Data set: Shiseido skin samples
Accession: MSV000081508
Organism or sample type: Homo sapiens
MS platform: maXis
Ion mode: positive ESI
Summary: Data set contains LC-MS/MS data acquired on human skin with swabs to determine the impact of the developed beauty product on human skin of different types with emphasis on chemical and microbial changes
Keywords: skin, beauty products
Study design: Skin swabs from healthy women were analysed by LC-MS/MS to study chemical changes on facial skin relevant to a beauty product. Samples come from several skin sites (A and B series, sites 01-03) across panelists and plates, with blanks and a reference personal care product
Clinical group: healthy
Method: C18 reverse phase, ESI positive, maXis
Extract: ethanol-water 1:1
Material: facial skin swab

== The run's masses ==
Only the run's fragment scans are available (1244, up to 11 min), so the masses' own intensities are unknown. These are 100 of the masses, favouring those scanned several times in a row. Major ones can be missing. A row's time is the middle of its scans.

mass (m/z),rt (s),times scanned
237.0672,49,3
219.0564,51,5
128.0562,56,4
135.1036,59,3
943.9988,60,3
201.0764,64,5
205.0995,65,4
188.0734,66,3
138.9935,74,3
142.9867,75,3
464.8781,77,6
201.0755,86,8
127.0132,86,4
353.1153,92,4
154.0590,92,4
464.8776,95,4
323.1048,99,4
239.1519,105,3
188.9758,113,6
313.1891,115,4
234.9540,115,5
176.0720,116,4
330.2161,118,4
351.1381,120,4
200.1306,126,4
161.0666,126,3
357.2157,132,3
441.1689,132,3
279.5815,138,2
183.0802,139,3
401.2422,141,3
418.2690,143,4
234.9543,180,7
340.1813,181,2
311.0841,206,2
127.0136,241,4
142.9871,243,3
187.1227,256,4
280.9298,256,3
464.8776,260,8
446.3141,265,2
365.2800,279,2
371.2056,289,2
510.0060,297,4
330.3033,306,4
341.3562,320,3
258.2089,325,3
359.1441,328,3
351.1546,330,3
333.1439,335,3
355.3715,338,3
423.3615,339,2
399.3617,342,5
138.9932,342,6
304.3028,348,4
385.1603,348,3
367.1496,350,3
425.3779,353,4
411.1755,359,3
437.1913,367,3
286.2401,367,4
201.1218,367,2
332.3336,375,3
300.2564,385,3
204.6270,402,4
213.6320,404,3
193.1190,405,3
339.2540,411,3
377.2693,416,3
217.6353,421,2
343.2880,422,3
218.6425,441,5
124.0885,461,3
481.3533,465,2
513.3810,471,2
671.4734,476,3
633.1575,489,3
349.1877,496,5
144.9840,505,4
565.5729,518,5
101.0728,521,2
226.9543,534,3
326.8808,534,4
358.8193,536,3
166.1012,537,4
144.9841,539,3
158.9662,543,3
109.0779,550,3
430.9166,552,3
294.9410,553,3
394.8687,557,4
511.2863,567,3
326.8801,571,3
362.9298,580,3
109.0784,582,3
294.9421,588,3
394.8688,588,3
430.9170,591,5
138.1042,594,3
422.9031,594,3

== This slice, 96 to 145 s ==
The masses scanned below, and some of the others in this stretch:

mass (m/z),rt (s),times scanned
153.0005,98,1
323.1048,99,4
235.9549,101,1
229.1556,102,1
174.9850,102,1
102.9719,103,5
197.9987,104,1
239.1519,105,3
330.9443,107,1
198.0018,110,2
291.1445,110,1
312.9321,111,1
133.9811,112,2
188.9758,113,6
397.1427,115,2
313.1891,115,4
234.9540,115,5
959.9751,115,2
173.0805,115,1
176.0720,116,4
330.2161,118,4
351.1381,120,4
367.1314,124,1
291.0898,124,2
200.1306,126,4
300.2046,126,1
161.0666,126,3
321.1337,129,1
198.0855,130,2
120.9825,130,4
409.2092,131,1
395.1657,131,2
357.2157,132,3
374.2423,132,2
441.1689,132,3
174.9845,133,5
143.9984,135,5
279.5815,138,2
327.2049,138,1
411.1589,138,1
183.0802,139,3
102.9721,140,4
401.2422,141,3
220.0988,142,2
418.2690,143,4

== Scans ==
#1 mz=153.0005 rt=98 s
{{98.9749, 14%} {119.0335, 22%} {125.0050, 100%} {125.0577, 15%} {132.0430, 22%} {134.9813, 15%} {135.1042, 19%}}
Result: Candidate ion formulas, none certain: C7H5O2S+, score 0.37. Losses from the precursor: CO to 125.0050.

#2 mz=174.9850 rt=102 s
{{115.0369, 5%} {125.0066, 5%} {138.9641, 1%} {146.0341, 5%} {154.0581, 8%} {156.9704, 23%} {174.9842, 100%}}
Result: Likely inorganic or metal-containing ion. A better scan would help confirm this.

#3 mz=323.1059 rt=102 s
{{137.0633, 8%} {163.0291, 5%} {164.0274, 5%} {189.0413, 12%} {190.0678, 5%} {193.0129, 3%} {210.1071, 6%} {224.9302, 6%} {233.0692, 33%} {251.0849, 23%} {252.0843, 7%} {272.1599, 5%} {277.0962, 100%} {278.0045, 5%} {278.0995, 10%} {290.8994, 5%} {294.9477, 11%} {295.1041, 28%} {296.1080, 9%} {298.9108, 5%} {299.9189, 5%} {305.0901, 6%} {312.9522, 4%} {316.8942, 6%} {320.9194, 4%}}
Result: Best ion formula, uncertain: C18H15N2O4+. A better scan would help confirm this.
Candidates for C18H14N2O4 [M+H]+, with the chance of each: 10% CC(C(=O)O)N1C(=O)c2ccccc2N2C(=O)c3ccccc3C21 (in silico) | 90% none of these

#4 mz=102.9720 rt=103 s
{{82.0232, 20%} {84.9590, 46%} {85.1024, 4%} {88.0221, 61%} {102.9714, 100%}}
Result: Likely inorganic or metal-containing ion. A better scan would help confirm this.

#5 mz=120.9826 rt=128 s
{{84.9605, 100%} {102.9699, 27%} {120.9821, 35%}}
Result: Likely inorganic or metal-containing ion. A better scan would help confirm this.

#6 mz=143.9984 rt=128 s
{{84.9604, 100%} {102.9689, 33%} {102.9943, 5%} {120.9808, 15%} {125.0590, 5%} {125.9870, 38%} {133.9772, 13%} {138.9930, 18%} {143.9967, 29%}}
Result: Likely inorganic or metal-containing ion.

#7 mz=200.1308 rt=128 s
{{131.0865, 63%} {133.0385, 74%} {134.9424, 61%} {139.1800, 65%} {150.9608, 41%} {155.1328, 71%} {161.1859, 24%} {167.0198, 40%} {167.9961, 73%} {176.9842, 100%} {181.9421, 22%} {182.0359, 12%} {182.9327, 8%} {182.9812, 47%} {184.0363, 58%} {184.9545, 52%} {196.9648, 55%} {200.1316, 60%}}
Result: Best ion formula, uncertain: C10H18NO3+. A better scan would help confirm this. Much of the strong signal is not assigned to this ion.

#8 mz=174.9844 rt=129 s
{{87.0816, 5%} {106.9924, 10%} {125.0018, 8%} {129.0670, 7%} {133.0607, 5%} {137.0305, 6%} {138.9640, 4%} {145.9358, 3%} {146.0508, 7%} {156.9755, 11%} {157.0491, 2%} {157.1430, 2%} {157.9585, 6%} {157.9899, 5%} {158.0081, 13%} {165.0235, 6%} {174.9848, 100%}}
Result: Likely inorganic or metal-containing ion. A better scan would help confirm this.

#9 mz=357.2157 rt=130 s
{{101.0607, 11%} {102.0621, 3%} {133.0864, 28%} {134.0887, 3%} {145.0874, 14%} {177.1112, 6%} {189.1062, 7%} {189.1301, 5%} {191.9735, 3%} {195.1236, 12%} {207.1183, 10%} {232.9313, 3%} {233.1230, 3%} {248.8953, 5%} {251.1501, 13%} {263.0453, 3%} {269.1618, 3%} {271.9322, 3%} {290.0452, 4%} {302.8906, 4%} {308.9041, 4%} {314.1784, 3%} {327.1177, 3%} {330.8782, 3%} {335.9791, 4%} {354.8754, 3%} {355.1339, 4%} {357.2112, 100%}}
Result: C15H33O9+; most likely C15H32O9 as [M+H]+. No structure assigned. A better scan would help confirm this.
Candidates for C15H32O9 [M+H]+, with the chance of each: 16% OCCOCCOCC(COCCOCCO)OCCOCCO | 12% 1,3-bis[2-[2-(2-hydroxyethoxy)ethoxy]ethoxy]propan-2-ol, OCCOCCOCCOCC(O)COCCOCCOCCO | 7% OCCOCCOCC(COCCO)(COCCO)COCCO | 3% OCCOCCOCCOCCOCCOCCOCC(O)CO | 3% COC(O)COCCOCCOCCOCCOCCOCCO | 59% none of these

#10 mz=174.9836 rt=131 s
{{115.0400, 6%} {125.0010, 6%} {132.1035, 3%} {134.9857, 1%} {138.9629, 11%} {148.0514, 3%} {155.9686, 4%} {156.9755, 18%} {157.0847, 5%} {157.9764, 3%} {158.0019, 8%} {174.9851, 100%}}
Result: Likely inorganic or metal-containing ion. A better scan would help confirm this.

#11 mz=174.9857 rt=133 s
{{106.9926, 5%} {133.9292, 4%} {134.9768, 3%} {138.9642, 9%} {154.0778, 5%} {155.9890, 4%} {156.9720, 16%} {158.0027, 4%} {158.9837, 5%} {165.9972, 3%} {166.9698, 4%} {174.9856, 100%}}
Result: Likely inorganic or metal-containing ion. A better scan would help confirm this.

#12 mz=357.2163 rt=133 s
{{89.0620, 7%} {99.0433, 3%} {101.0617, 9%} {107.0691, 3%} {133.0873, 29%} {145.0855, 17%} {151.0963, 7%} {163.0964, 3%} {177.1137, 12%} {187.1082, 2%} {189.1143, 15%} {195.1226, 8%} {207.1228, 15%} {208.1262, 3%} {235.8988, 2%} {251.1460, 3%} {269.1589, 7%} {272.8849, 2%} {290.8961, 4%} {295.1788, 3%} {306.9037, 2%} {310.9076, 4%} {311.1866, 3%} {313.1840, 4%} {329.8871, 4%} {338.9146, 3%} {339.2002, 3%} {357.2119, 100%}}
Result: Assigned ions: 189.1143 C9H17O4+, 145.0855 C7H13O3+, 133.0873 C6H13O3+. C15H33O9+; most likely C15H32O9 as [M+H]+. No structure assigned.

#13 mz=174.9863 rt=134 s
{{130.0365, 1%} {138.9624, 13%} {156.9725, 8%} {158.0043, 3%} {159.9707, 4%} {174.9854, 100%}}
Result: Likely inorganic or metal-containing ion. A better scan would help confirm this.

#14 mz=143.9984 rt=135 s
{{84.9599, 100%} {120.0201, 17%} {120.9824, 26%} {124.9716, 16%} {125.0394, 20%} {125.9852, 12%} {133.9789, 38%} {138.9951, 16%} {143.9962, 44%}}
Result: Likely inorganic or metal-containing ion.

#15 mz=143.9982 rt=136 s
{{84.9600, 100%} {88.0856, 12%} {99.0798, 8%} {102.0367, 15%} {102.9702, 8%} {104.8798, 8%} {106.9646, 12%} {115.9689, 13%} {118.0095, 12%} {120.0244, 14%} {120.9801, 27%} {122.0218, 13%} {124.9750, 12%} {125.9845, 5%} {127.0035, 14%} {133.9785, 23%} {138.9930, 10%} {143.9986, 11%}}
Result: Best ion formula, uncertain: C3H8Cl2NO+. A better scan would help confirm this. Much of the strong signal is not assigned to this ion.

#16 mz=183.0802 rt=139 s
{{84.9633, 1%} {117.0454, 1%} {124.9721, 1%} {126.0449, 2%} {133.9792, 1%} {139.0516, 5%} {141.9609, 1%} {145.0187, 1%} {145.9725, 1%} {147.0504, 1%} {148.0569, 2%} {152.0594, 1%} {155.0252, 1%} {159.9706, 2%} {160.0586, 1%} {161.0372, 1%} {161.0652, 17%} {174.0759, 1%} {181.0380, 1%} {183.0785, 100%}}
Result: Likely inorganic or metal-containing ion. A better scan would help confirm this.

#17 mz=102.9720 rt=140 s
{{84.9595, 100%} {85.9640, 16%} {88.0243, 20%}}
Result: Likely inorganic or metal-containing ion. A better scan would help confirm this.

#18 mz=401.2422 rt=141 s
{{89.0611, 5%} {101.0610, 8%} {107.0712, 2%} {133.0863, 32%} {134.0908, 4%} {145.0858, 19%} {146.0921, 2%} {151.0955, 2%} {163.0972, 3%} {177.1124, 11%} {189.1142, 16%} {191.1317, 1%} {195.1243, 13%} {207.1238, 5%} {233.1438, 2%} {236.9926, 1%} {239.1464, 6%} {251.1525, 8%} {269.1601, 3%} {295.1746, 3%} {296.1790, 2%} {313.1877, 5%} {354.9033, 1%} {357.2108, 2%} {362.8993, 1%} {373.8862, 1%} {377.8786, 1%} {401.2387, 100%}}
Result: C17H37O10+; most likely C17H36O10 as [M+H]+. No structure assigned. A better scan would help confirm this.

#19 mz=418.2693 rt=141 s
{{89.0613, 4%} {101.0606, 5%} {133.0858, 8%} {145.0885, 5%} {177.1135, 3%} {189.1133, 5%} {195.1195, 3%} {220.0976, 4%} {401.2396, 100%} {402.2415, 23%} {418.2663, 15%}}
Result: Comes out with scan 18, and together they fit one molecule, C17H36O10, as [M+H]+ there and [M+NH4]+ here. The ion is then C17H40NO10+.
Candidates for C17H36O10 [M+NH4]+, with the chance of each: 6% OCCOCCOCCOCCOCC(O)COCCOCCOCCO (in silico) | 5% OCCOCCOCCOCCOCCOCC(O)COCCOCCO (in silico) | 89% none of these

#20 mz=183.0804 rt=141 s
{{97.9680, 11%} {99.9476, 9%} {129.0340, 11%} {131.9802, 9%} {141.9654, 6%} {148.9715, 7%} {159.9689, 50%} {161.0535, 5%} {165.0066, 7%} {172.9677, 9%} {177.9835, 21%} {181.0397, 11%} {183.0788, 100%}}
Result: Likely inorganic or metal-containing ion. A better scan would help confirm this.

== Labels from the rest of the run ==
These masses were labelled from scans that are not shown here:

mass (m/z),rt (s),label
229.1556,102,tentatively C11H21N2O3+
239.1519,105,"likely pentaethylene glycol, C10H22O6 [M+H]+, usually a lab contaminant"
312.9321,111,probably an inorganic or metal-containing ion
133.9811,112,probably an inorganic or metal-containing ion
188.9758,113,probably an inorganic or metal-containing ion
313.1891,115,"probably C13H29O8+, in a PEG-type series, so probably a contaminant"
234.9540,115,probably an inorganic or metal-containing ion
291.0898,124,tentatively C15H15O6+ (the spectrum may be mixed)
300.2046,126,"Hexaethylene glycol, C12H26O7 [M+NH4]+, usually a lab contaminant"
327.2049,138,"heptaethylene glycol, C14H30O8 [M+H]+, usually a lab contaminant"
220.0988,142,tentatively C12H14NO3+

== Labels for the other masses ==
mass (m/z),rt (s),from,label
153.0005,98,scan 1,unlabelled
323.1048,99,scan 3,tentatively C18H15N2O4+
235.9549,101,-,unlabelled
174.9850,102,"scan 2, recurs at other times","probably an inorganic or metal-containing ion (perhaps background, or a peak's tail)"
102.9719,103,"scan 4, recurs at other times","probably an inorganic or metal-containing ion (perhaps background, or a peak's tail)"
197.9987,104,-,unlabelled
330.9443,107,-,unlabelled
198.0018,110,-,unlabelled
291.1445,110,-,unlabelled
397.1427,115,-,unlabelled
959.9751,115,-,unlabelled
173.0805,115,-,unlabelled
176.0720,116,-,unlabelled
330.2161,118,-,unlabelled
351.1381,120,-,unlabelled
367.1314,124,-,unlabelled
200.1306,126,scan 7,tentatively C10H18NO3+ (the spectrum may be mixed)
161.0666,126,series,"likely an ethoxylated polymer, one of a series with steps of C2H4O"
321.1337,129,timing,"probably [M+K]+ of the molecule that gives 300.2046 (Hexaethylene glycol), usually a lab contaminant"
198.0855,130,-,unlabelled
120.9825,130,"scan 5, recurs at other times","probably an inorganic or metal-containing ion (perhaps background, or a peak's tail)"
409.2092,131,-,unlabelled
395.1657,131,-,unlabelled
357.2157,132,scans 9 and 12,"probably C15H32O9 [M+H]+, in a PEG-type series, so probably a contaminant"
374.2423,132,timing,"probably [M+NH4]+ of the molecule that gives 357.2157 (C15H32O9), in a PEG-type series, so probably a contaminant"
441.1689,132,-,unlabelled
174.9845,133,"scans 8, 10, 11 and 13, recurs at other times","probably an inorganic or metal-containing ion (perhaps background, or a peak's tail)"
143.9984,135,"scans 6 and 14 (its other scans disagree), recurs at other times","probably an inorganic or metal-containing ion (perhaps background, or a peak's tail)"
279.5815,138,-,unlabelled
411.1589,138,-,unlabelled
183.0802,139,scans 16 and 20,"probably an inorganic or metal-containing ion, in a PEG-type series, so probably a contaminant"
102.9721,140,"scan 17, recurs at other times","probably an inorganic or metal-containing ion (perhaps background, or a peak's tail)"
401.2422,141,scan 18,"probably C17H36O10 [M+H]+, in a PEG-type series, so probably a contaminant"
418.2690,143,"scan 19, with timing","probably [M+NH4]+ of the molecule that gives 401.2422 (C17H36O10), in a PEG-type series, so probably a contaminant"

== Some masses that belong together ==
- At 126 s, 2 masses probably come from one molecule, Hexaethylene glycol (C12H26O7), usually a lab contaminant: 300.2046 [M+NH4]+ and 321.1337 [M+K]+.
- At 132 s, 2 masses probably come from one molecule, C15H32O9, in a PEG-type series, so probably a contaminant: 357.2157 [M+H]+ and 374.2423 [M+NH4]+.
- At 141 s, 2 masses probably come from one molecule, C17H36O10, in a PEG-type series, so probably a contaminant: 401.2422 [M+H]+ and 418.2690 [M+NH4]+.